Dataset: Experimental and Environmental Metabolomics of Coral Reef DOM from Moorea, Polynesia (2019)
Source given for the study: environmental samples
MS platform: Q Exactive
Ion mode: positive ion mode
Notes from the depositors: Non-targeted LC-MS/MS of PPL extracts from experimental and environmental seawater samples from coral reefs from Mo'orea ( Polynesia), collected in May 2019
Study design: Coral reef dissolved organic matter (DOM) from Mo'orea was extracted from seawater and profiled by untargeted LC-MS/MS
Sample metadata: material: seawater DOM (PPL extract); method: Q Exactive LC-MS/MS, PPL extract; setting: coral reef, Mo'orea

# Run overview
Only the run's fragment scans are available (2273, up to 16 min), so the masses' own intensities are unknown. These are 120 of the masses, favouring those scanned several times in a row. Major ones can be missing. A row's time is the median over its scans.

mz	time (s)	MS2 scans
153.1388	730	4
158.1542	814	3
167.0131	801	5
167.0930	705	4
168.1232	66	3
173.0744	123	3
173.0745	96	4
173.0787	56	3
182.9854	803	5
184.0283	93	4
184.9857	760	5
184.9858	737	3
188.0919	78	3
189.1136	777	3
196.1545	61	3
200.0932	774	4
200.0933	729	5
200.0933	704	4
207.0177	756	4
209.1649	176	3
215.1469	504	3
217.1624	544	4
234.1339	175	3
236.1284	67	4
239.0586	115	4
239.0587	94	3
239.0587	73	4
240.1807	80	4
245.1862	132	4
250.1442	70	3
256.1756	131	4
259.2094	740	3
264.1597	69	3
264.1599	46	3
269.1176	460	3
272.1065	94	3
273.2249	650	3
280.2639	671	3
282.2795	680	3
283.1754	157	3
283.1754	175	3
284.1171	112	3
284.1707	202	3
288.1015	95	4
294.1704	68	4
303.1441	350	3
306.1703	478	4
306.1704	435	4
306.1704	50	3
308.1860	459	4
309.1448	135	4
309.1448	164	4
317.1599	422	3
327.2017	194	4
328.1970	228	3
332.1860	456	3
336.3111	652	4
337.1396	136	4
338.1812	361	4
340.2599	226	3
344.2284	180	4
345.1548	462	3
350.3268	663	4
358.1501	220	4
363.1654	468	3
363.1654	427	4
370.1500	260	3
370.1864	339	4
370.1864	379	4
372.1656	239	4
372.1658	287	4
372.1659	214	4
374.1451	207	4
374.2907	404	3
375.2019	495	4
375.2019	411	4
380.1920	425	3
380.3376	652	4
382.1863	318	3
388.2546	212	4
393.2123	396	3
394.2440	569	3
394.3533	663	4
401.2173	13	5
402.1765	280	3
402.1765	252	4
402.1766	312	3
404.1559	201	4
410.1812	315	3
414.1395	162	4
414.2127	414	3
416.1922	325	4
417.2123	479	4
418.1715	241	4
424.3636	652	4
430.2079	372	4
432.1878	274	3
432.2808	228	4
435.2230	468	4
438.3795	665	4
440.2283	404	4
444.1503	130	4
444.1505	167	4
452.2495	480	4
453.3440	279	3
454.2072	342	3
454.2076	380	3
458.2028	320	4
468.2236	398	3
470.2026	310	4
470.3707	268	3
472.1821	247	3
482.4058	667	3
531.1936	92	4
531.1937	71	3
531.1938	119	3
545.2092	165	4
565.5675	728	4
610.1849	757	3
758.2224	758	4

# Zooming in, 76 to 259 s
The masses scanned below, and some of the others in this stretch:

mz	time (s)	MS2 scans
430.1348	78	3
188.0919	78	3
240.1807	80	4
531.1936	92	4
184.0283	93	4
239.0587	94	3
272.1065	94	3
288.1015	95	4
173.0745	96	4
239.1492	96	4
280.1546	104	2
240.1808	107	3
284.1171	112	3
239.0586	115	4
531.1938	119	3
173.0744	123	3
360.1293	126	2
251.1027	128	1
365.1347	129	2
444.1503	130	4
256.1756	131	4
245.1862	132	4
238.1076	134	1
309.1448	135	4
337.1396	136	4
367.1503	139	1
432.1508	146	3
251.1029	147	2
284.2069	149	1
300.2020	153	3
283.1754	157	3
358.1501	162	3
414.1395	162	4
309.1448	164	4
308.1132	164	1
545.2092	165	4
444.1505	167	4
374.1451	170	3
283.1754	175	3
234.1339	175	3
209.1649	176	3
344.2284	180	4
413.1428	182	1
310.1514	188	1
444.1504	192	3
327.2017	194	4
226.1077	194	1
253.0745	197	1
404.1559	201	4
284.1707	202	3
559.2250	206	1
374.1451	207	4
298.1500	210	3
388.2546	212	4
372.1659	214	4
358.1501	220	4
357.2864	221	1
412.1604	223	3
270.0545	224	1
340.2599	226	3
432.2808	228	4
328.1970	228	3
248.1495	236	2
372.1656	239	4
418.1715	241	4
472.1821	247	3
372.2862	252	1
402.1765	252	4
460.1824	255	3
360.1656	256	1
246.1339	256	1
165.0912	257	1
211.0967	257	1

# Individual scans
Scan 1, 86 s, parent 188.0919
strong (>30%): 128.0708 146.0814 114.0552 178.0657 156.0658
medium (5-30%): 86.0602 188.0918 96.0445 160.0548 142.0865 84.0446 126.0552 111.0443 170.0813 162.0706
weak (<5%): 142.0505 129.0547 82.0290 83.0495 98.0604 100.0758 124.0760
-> Ion formula C8H14NO4+; adduct and structure open. Likely class: Organooxygen compounds.
Annotated peaks:
- 82.0290: C4H4NO+ (C4H10O3 lost)
- 83.0495: C5H7O+ (C3H7NO3 lost)
- 84.0446: C4H6NO+ (C4H8O3 lost)
- 86.0602: C4H8NO+ (C4H6O3 lost)
- 96.0445: C5H6NO+ (C3H8O3 lost)
- 111.0443: C6H7O2+ (C2H7NO2 lost)
- 114.0552: C5H8NO2+ (C3H6O2 lost)
- 126.0552: C6H8NO2+ (C2H6O2 lost)
- 128.0708: C6H10NO2+ (C2H4O2 lost)
- 129.0547: C6H9O3+ (C2H5NO lost)
- 142.0505: C6H8NO3+ (C2H6O lost)
- 142.0865: C7H12NO2+ (CH2O2 lost)
- 146.0814: C6H12NO3+ (C2H2O lost)
- 156.0658: C7H10NO3+ (CH4O lost)
- 170.0813: C8H12NO3+ (H2O lost)
- 188.0918: precursor

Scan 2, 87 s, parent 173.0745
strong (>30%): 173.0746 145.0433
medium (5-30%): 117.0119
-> Ion formula C7H13N2OS+; adduct and structure open.
Annotated peaks:
- 117.0119: C3H5N2OS+ (C4H8 lost)
- 145.0433: C5H9N2OS+ (C2H4 lost)
- 173.0746: precursor

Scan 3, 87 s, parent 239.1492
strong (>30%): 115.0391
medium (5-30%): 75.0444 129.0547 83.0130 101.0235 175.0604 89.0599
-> Ion C10H23O6+, likely [M+H]+ of C10H22O6; structure open. Likely class: Organooxygen compounds.
Annotated peaks:
- 75.0444: C3H7O2+ (C7H16O4 lost)
- 83.0130: C4H3O2+
- 89.0599: C4H9O2+ (C6H14O4 lost)
- 101.0235: C4H5O3+
- 115.0391: C5H7O3+
- 129.0547: C6H9O3+

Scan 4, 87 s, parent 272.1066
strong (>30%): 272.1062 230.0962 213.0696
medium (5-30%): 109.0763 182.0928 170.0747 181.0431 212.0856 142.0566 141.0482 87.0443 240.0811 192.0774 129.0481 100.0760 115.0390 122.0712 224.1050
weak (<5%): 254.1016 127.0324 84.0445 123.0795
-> Ion C11H18N3O3S+, likely [M+H]+ of C11H17N3O3S; structure open. Likely class: Carboxylic acids and derivatives.
Chance of each structure for C11H17N3O3S [M+H]+:
- COC(=O)C(Cc1c(SC)ncn1C)NC(C)=O (in silico) (11%)
- other (89%)
Annotated peaks:
- 84.0445: C4H6NO+ (C7H12N2O2S lost)
- 87.0443: C4H7O2+ (C7H11N3OS lost)
- 100.0760: C5H10NO+ (C6H8N2O2S lost)
- 109.0763: C6H9N2+ (C5H9NO3S lost)
- 115.0390: C5H7O3+ (C6H11N3S lost)
- 122.0712: C6H8N3+ (C5H10O3S lost)
- 127.0324: C5H7N2S+ (C6H11NO3 lost)
- 129.0481: C5H9N2S+ (C6H9NO3 lost)
- 141.0482: C6H9N2S+ (C5H9NO3 lost)
- 170.0747: C7H12N3S+ (C4H6O3 lost)
- 181.0431: C8H9N2OS+ (C3H9NO2 lost)
- 182.0928: C8H12N3O2+ (C3H6OS lost)
- 192.0774: C9H10N3O2+
- 212.0856: C9H14N3OS+ (C2H4O2 lost)
- 213.0696: C9H13N2O2S+ (C2H5NO lost)
- 230.0962: C9H16N3O2S+ (C2H2O lost)
- 240.0811: C10H14N3O2S+ (CH4O lost)
- 272.1062: precursor

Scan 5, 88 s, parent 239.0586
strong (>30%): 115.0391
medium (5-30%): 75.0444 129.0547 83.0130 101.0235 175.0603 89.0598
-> Ion formula probably C8H15O6S+.
Annotated peaks:
- 75.0444: C3H7O2+ (C5H8O4S lost)
- 83.0130: C4H3O2+
- 89.0598: C4H9O2+ (C4H6O4S lost)
- 101.0235: C4H5O3+ (C4H10O3S lost)
- 115.0391: C5H7O3+ (C3H8O3S lost)
- 129.0547: C6H9O3+ (C2H6O3S lost)
- 175.0603: C7H11O5+ (CH4OS lost)

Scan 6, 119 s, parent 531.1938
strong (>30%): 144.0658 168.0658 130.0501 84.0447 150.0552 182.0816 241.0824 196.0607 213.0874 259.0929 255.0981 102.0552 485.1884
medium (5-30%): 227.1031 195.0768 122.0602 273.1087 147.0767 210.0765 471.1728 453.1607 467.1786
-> Ion C21H31N4O12+, likely [M+H]+ of C21H30N4O12; structure open. Likely class: Carboxylic acids and derivatives.
Annotated peaks:
- 84.0447: C4H6NO+
- 102.0552: C4H8NO2+
- 122.0602: C7H8NO+
- 130.0501: C5H8NO3+
- 144.0658: C6H10NO3+
- 147.0767: C5H11N2O3+
- 150.0552: C8H8NO2+
- 168.0658: C8H10NO3+
- 182.0816: C9H12NO3+
- 195.0768: C9H11N2O3+
- 196.0607: C9H10NO4+
- 210.0765: C10H12NO4+
- 213.0874: C9H13N2O4+
- 227.1031: C10H15N2O4+
- 241.0824: C10H13N2O5+
- 255.0981: C11H15N2O5+
- 259.0929: C10H15N2O6+
- 273.1087: C11H17N2O6+
- 453.1607: C16H27N3O12+•
- 467.1786: C20H27N4O9+ (CH2O2 + H2O lost)
- 471.1728: C19H27N4O10+ (C2H4O2 lost)
- 485.1884: C20H29N4O10+ (CH2O2 lost)

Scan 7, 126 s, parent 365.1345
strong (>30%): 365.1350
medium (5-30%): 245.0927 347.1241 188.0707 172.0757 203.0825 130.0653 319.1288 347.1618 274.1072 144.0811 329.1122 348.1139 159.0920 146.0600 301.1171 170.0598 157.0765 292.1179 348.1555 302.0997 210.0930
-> Ion C17H21N2O7+, likely [M+H]+ of C17H20N2O7; structure open.
Annotated peaks:
- 130.0653: C9H8N+
- 144.0811: C10H10N+
- 146.0600: C9H8NO+
- 157.0765: C10H9N2+
- 159.0920: C10H11N2+
- 170.0598: C11H8NO+ (C6H13NO6 lost)
- 172.0757: C11H10NO+ (C6H11NO6 lost)
- 188.0707: C11H10NO2+ (C6H11NO5 lost)
- 203.0825: C11H11N2O2+ (C6H10O5 lost)
- 245.0927: C13H13N2O3+ (C4H8O4 lost)
- 274.1072: C15H16NO4+ (C2H5NO3 lost)
- 292.1179: C15H18NO5+ (C2H3NO2 lost)
- 319.1288: C16H19N2O5+ (CH2O2 lost)
- 347.1241: C17H19N2O6+ (H2O lost)
- 365.1350: precursor

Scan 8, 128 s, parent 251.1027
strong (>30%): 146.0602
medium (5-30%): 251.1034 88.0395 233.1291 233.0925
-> Ion C12H15N2O4+, likely [M+H]+ of C12H14N2O4; structure open.
Chance of each structure for C12H14N2O4 [M+H]+:
- COC(=O)C(N)CC1(O)C(=O)Nc2ccccc21 (in silico) (10%)
- other (90%)
Annotated peaks:
- 88.0395: C3H6NO2+ (C9H9NO2 lost)
- 146.0602: C9H8NO+ (C3H7NO3 lost)
- 233.0925: C12H13N2O3+ (H2O lost)
- 251.1034: precursor

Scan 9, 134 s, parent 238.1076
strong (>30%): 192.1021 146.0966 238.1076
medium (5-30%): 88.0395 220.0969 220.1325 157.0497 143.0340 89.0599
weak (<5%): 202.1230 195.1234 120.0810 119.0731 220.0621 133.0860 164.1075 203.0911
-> Ion C12H16NO4+, likely [M+H]+ of C12H15NO4; structure open. Likely class: Carboxylic acids and derivatives.
Annotated peaks:
- 88.0395: C3H6NO2+ (C9H10O2 lost)
- 89.0599: C4H9O2+ (C8H7NO2 lost)
- 120.0810: C8H10N+ (C4H6O4 lost)
- 143.0340: C6H7O4+ (C6H9N lost)
- 146.0966: C10H12N+ (C2H4O4 lost)
- 157.0497: C7H9O4+ (C5H7N lost)
- 192.1021: C11H14NO2+ (CH2O2 lost)
- 220.0969: C12H14NO3+ (H2O lost)
- 238.1076: precursor

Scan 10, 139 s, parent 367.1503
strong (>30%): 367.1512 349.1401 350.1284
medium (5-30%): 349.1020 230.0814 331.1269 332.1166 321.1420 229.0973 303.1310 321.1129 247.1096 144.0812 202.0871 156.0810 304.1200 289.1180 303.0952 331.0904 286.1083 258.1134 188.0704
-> Ion C17H23N2O7+, likely [M+H]+ of C17H22N2O7; structure open.
Annotated peaks:
- 144.0812: C10H10N+
- 156.0810: C11H10N+
- 188.0704: C11H10NO2+ (C6H13NO5 lost)
- 202.0871: C12H12NO2+ (C5H11NO5 lost)
- 229.0973: C13H13N2O2+ (C4H10O5 lost)
- 230.0814: C13H12NO3+ (C4H11NO4 lost)
- 258.1134: C15H16NO3+ (C2H7NO4 lost)
- 286.1083: C16H16NO4+
- 289.1180: C15H17N2O4+ (C2H6O3 lost)
- 303.1310: C13H21NO7+•
- 349.1401: C17H21N2O6+ (H2O lost)
- 367.1512: precursor

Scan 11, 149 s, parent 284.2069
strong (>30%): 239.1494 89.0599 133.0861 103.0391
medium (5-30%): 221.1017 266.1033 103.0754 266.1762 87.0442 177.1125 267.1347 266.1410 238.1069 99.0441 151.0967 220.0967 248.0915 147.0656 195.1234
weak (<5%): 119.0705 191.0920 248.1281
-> Ion C12H30NO6+, likely [M+NH4]+ of C12H26O6; structure open.
Annotated peaks:
- 87.0442: C4H7O2+
- 89.0599: C4H9O2+
- 99.0441: C5H7O2+
- 103.0391: C4H7O3+
- 103.0754: C5H11O2+
- 119.0705: C5H11O3+
- 133.0861: C6H13O3+
- 147.0656: C6H11O4+
- 151.0967: C6H15O4+ (C6H15NO2 lost)
- 195.1234: C8H19O5+ (C4H11NO lost)
- 239.1494: C10H23O6+ (C2H7N lost)

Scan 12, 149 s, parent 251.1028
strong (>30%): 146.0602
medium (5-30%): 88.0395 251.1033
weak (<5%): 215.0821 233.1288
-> Ion C12H15N2O4+, likely [M+H]+ of C12H14N2O4; structure open.
Chance of each structure for C12H14N2O4 [M+H]+:
- COC(=O)C(N)CC1(O)C(=O)Nc2ccccc21 (in silico) (10%)
- other (90%)
Annotated peaks:
- 88.0395: C3H6NO2+ (C9H9NO2 lost)
- 146.0602: C9H8NO+ (C3H7NO3 lost)
- 215.0821: C12H11N2O2+ (2 H2O lost)
- 251.1033: precursor

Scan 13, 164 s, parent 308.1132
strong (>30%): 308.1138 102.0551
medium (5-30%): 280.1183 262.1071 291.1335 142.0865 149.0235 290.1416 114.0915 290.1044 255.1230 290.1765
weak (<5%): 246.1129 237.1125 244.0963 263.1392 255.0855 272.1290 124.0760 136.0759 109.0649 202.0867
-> Ion formula C15H18NO6+; adduct and structure open.
Annotated peaks:
- 102.0551: C4H8NO2+
- 109.0649: C7H9O+ (C8H9NO5 lost)
- 114.0915: C6H12NO+ (C9H6O5 lost)
- 124.0760: C7H10NO+ (C8H8O5 lost)
- 136.0759: C8H10NO+ (C7H8O5 lost)
- 142.0865: C7H12NO2+ (C8H6O4 lost)
- 149.0235: C8H5O3+ (C7H13NO3 lost)
- 202.0867: C12H12NO2+ (C3H6O4 lost)
- 237.1125: C13H17O4+ (C2HNO2 lost)
- 244.0963: C14H14NO3+ (CH2O2 + H2O lost)
- 246.1129: C14H16NO3+ (CH2O3 lost)
- 262.1071: C14H16NO4+ (CH2O2 lost)
- 280.1183: C14H18NO5+ (CO lost)
- 308.1138: precursor

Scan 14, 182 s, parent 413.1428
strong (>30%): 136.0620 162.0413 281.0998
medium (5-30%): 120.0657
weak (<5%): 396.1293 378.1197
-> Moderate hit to N6-Threonylcarbamoyladenosine, CC(O)C(NC(=O)Nc1ncnc2c1ncn2C1OC(CO)C(O)C1O)C(=O)O; C15H20N6O8 as [M+H]+. The formula is firmer than the structure.
Annotated peaks:
- 120.0657: C4H10NO3+
- 136.0620: C5H6N5+
- 162.0413: C6H4N5O+
- 281.0998: C10H13N6O4+ (C5H8O4 lost)

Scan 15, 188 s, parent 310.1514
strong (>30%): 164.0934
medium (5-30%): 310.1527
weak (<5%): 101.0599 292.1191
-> Ion formula C13H20N5O4+; adduct and structure open.
Annotated peaks:
- 101.0599: C5H9O2+
- 164.0934: C7H10N5+ (C6H10O4 lost)
- 310.1527: precursor

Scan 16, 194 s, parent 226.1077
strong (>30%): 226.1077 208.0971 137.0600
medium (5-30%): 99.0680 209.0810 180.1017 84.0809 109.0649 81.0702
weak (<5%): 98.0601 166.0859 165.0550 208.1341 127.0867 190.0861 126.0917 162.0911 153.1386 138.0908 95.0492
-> Ion C11H16NO4+, likely [M+H]+ of C11H15NO4; structure open.
Annotated peaks:
- 81.0702: C6H9+ (C5H7NO4 lost)
- 84.0809: C5H10N+ (C6H6O4 lost)
- 98.0601: C5H8NO+ (C6H8O3 lost)
- 109.0649: C7H9O+ (C4H7NO3 lost)
- 137.0600: C8H9O2+ (C3H7NO2 lost)
- 165.0550: C9H9O3+ (C2H7NO lost)
- 166.0859: C9H12NO2+ (C2H4O2 lost)
- 180.1017: C10H14NO2+ (CH2O2 lost)
- 190.0861: C11H12NO2+ (2 H2O lost)
- 208.0971: C11H14NO3+ (H2O lost)
- 209.0810: C11H13O4+ (NH3 lost)
- 226.1077: precursor

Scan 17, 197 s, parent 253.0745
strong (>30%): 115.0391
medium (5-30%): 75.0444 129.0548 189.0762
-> Ion C9H17O6S+; neutral C9H16O6S, RDBE 2; structure open.
Annotated peaks:
- 75.0444: C3H7O2+ (C6H10O4S lost)
- 115.0391: C5H7O3+ (C4H10O3S lost)
- 129.0548: C6H9O3+ (C3H8O3S lost)
- 189.0762: C8H13O5+ (CH4OS lost)

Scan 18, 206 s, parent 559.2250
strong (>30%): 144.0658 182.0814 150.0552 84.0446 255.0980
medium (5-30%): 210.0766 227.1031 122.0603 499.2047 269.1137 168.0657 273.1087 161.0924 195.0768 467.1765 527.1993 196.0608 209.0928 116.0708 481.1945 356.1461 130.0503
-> Ion C23H35N4O12+, likely [M+H]+ of C23H34N4O12; structure open.
Annotated peaks:
- 84.0446: C4H6NO+
- 116.0708: C5H10NO2+
- 122.0603: C7H8NO+
- 130.0503: C5H8NO3+
- 144.0658: C6H10NO3+
- 150.0552: C8H8NO2+
- 161.0924: C6H13N2O3+
- 168.0657: C8H10NO3+
- 182.0814: C9H12NO3+
- 195.0768: C9H11N2O3+
- 196.0608: C9H10NO4+
- 209.0928: C10H13N2O3+
- 210.0766: C10H12NO4+
- 227.1031: C10H15N2O4+
- 255.0980: C11H15N2O5+
- 269.1137: C12H17N2O5+
- 273.1087: C11H17N2O6+
- 356.1461: C15H22N3O7+
- 467.1765: C20H27N4O9+ (C3H8O3 lost)
- 481.1945: C21H29N4O9+ (C2H6O3 lost)
- 499.2047: C21H31N4O10+ (C2H4O2 lost)
- 527.1993: C22H31N4O11+ (CH4O lost)

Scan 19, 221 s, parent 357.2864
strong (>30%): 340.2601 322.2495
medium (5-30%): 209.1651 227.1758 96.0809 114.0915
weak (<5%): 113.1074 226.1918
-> Ion formula C18H37N4O3+; adduct and structure open.
Chance of each structure:
- O=C1CCCCCNC(=O)CCCCCNC(=O)CCCCCN1 as [M+NH4]+ (22%)
- NCCCCCC(=O)NCCCCCC(=O)NCCCCCC(N)=O as [M+H]+ (in silico) (5%)
- other (73%)
Annotated peaks:
- 96.0809: C6H10N+
- 113.1074: C6H13N2+
- 114.0915: C6H12NO+
- 209.1651: C12H21N2O+ (C6H16N2O2 lost)
- 227.1758: C12H23N2O2+ (C6H14N2O lost)
- 322.2495: C18H32N3O2+ (H2O + NH3 lost)
- 340.2601: C18H34N3O3+ (NH3 lost)

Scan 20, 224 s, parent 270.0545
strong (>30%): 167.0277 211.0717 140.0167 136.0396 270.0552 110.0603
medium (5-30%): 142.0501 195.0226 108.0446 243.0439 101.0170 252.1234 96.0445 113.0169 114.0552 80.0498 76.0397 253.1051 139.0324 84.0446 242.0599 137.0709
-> Ion C10H12N3O4S+, likely [M+H]+ of C10H11N3O4S; structure open. Likely class: Carboxylic acids and derivatives.
Annotated peaks:
- 76.0397: C2H6NO2+ (C8H6N2O2S lost)
- 80.0498: C5H6N+ (C5H6N2O4S lost)
- 84.0446: C4H6NO+ (C6H6N2O3S lost)
- 96.0445: C5H6NO+ (C5H6N2O3S lost)
- 101.0170: C3H5N2S+ (C7H7NO4 lost)
- 108.0446: C6H6NO+ (C4H6N2O3S lost)
- 110.0603: C6H8NO+ (C4H4N2O3S lost)
- 113.0169: C4H5N2S+ (C6H7NO4 lost)
- 114.0552: C5H8NO2+ (C5H4N2O2S lost)
- 136.0396: C7H6NO2+ (C3H6N2O2S lost)
- 137.0709: C7H9N2O+ (C3H3NO3S lost)
- 139.0324: C6H7N2S+ (C4H5NO4 lost)
- 140.0167: C6H6NOS+ (C4H6N2O3 lost)
- 142.0501: C6H8NO3+ (C4H4N2OS lost)
- 167.0277: C7H7N2OS+ (C3H5NO3 lost)
- 195.0226: C8H7N2O2S+ (C2H5NO2 lost)
- 211.0717: C9H11N2O4+ (CHNS lost)
- 242.0599: C9H12N3O3S+ (CO lost)
- 243.0439: C9H11N2O4S+ (HCN lost)
- 270.0552: precursor

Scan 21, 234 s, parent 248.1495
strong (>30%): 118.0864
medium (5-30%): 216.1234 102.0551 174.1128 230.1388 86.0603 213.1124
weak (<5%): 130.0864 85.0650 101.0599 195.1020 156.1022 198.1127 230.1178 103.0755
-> Ion C11H22NO5+, likely [M+H]+ of C11H21NO5; structure open. Likely class: Carboxylic acids and derivatives.
Annotated peaks:
- 85.0650: C5H9O+ (C6H13NO4 lost)
- 86.0603: C4H8NO+ (C7H14O4 lost)
- 102.0551: C4H8NO2+ (C7H14O3 lost)
- 118.0864: C5H12NO2+ (C6H10O3 lost)
- 130.0864: C6H12NO2+ (C5H10O3 lost)
- 174.1128: C8H16NO3+ (C3H6O2 lost)
- 213.1124: C11H17O4+ (H2O + NH3 lost)
- 216.1234: C10H18NO4+ (CH4O lost)
- 230.1388: C11H20NO4+ (H2O lost)

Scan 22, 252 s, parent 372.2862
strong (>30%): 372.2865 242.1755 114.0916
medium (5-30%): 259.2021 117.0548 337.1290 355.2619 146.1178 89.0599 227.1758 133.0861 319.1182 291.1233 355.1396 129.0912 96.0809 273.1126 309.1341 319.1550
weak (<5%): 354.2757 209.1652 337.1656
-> Ion C19H38N3O4+, likely [M+H]+ of C19H37N3O4; structure open.
Chance of each structure for C19H37N3O4 [M+H]+:
- COC(=O)CCCCCNC(=O)CCCCCNC(=O)CCCCCN (in silico) (16%)
- other (84%)
Annotated peaks:
- 96.0809: C6H10N+
- 114.0916: C6H12NO+
- 117.0548: C5H9O3+
- 129.0912: C7H13O2+
- 146.1178: C7H16NO2+
- 209.1652: C12H21N2O+ (C7H17NO3 lost)
- 227.1758: C12H23N2O2+ (C7H15NO2 lost)
- 242.1755: C13H24NO3+ (C6H14N2O lost)
- 259.2021: C13H27N2O3+ (C6H11NO lost)
- 354.2757: C19H36N3O3+ (H2O lost)
- 372.2865: precursor

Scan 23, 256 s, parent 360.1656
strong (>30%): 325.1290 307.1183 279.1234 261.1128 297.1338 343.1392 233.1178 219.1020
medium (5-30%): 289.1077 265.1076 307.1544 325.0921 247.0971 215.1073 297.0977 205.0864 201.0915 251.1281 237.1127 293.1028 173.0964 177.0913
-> Ion C16H26NO8+, likely [M+NH4]+ of C16H22O8; structure open.
Annotated peaks:
- 173.0964: C12H13O+
- 177.0913: C11H13O2+ (C5H13NO6 lost)
- 201.0915: C13H13O2+
- 215.1073: C14H15O2+
- 219.1020: C13H15O3+
- 233.1178: C14H17O3+
- 237.1127: C13H17O4+ (C3H9NO4 lost)
- 247.0971: C14H15O4+
- 251.1281: C14H19O4+ (C2H7NO4 lost)
- 261.1128: C15H17O4+
- 265.1076: C14H17O5+
- 279.1234: C15H19O5+
- 289.1077: C16H17O5+
- 293.1028: C15H17O6+
- 297.0977: C14H17O7+
- 297.1338: C15H21O6+ (CH5NO2 lost)
- 307.1183: C16H19O6+ (2 H2O + NH3 lost)
- 325.1290: C16H21O7+ (H2O + NH3 lost)
- 343.1392: C16H23O8+ (NH3 lost)

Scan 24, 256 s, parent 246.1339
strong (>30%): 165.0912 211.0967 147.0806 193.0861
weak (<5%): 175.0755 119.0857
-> Ion C11H20NO5+, likely [M+NH4]+ of C11H16O5; structure open.
Annotated peaks:
- 147.0806: C10H11O+
- 165.0912: C10H13O2+
- 193.0861: C11H13O3+ (2 H2O + NH3 lost)
- 211.0967: C11H15O4+ (H2O + NH3 lost)

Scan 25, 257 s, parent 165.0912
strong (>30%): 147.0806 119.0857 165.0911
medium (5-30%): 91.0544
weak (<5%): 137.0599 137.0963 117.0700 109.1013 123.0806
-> Ion formula C10H13O2+; adduct and structure open.
Annotated peaks:
- 91.0544: C7H7+ (C3H6O2 lost)
- 119.0857: C9H11+ (CH2O2 lost)
- 137.0599: C8H9O2+ (C2H4 lost)
- 137.0963: C9H13O+ (CO lost)
- 147.0806: C10H11O+ (H2O lost)
- 165.0911: precursor

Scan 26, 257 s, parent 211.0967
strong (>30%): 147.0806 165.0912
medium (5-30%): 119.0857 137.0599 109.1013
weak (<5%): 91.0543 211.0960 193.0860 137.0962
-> Comes out with scan 24, and together they fit one molecule, C11H16O5, as [M+NH4]+ there and [M+H-H2O]+ here. So this ion is probably C11H15O4+.
Annotated peaks:
- 91.0543: C7H7+ (C4H8O4 lost)
- 109.1013: C8H13+ (C3H2O4 lost)
- 119.0857: C9H11+ (C2H4O4 lost)
- 137.0599: C8H9O2+ (C3H6O2 lost)
- 137.0962: C9H13O+ (C2H2O3 lost)
- 147.0806: C10H11O+ (CH2O2 + H2O lost)
- 165.0912: C10H13O2+ (CH2O2 lost)
- 193.0860: C11H13O3+ (H2O lost)
- 211.0960: precursor

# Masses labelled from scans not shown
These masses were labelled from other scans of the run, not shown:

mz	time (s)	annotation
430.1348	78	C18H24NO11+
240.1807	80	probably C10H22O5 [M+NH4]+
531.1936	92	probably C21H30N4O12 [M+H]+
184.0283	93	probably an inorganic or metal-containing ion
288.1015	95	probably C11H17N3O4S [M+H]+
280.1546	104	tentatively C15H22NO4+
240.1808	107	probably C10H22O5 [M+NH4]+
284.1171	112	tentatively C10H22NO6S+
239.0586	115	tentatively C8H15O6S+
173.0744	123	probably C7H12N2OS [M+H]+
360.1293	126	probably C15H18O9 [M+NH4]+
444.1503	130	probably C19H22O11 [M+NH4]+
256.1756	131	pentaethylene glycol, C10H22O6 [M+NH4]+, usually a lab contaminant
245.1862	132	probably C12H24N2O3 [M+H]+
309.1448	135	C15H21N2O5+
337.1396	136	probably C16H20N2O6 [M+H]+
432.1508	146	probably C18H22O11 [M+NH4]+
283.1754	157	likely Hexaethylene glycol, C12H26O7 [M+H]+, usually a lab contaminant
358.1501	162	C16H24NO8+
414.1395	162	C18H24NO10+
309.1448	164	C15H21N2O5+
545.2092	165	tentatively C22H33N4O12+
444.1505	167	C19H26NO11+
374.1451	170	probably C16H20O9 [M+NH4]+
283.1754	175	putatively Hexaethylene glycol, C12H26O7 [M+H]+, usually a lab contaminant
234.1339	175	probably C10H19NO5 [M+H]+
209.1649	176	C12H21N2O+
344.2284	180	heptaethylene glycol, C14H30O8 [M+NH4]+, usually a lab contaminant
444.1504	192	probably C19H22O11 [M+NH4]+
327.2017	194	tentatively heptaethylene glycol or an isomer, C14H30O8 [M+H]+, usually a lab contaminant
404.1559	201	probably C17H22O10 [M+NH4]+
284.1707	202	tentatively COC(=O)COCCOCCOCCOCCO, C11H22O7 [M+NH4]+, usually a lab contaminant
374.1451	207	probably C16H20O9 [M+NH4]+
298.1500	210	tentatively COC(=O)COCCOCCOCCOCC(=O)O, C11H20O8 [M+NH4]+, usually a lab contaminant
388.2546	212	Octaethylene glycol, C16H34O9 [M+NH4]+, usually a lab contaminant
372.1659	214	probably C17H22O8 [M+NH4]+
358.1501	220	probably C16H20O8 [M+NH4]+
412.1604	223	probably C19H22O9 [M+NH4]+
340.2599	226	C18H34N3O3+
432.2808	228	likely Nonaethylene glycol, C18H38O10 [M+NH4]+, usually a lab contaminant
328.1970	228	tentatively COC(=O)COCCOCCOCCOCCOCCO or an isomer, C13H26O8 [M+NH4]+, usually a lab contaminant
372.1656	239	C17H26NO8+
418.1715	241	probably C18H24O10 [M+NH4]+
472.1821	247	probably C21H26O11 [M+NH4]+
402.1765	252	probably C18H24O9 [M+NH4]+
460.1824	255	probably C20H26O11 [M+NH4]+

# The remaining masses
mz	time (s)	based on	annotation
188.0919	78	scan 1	C8H14NO4+
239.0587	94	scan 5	tentatively C8H15O6S+
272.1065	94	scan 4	probably C11H17N3O3S [M+H]+
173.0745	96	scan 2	C7H13N2OS+
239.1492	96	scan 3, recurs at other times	probably C10H22O6 [M+H]+ (perhaps background, or a peak's tail)
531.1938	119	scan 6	probably C21H30N4O12 [M+H]+
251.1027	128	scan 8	probably C12H14N2O4 [M+H]+
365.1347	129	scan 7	probably C17H20N2O7 [M+H]+
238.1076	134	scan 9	probably C12H15NO4 [M+H]+
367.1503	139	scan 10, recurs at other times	probably C17H22N2O7 [M+H]+ (perhaps background, or a peak's tail)
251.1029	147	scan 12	probably C12H14N2O4 [M+H]+
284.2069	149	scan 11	probably C12H26O6 [M+NH4]+
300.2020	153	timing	probably [M+NH4]+ of the molecule that gives 283.1754 (likely Hexaethylene glycol), usually a lab contaminant
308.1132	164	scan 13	C15H18NO6+
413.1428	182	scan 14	tentatively N6-Threonylcarbamoyladenosine or an isomer, C15H20N6O8 [M+H]+
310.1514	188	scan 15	C13H20N5O4+
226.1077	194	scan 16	probably C11H15NO4 [M+H]+
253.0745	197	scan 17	C9H17O6S+
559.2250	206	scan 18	probably C23H34N4O12 [M+H]+
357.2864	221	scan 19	C18H37N4O3+
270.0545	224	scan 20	probably C10H11N3O4S [M+H]+
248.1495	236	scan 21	probably C11H21NO5 [M+H]+
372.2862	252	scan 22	probably C19H37N3O4 [M+H]+
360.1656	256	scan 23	probably C16H22O8 [M+NH4]+
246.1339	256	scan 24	probably C11H16O5 [M+NH4]+
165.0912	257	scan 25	C10H13O2+
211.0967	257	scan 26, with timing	probably [M+H-H2O]+ of the molecule that gives 246.1339 (C11H16O5)

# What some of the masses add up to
- At 157 s, 2 masses probably come from one molecule, likely Hexaethylene glycol (C12H26O7), usually a lab contaminant: 283.1754 [M+H]+ and 300.2020 [M+NH4]+.
- At 256 s, 2 masses probably come from one molecule, C11H16O5: 246.1339 [M+NH4]+ and 211.0967 [M+H-H2O]+.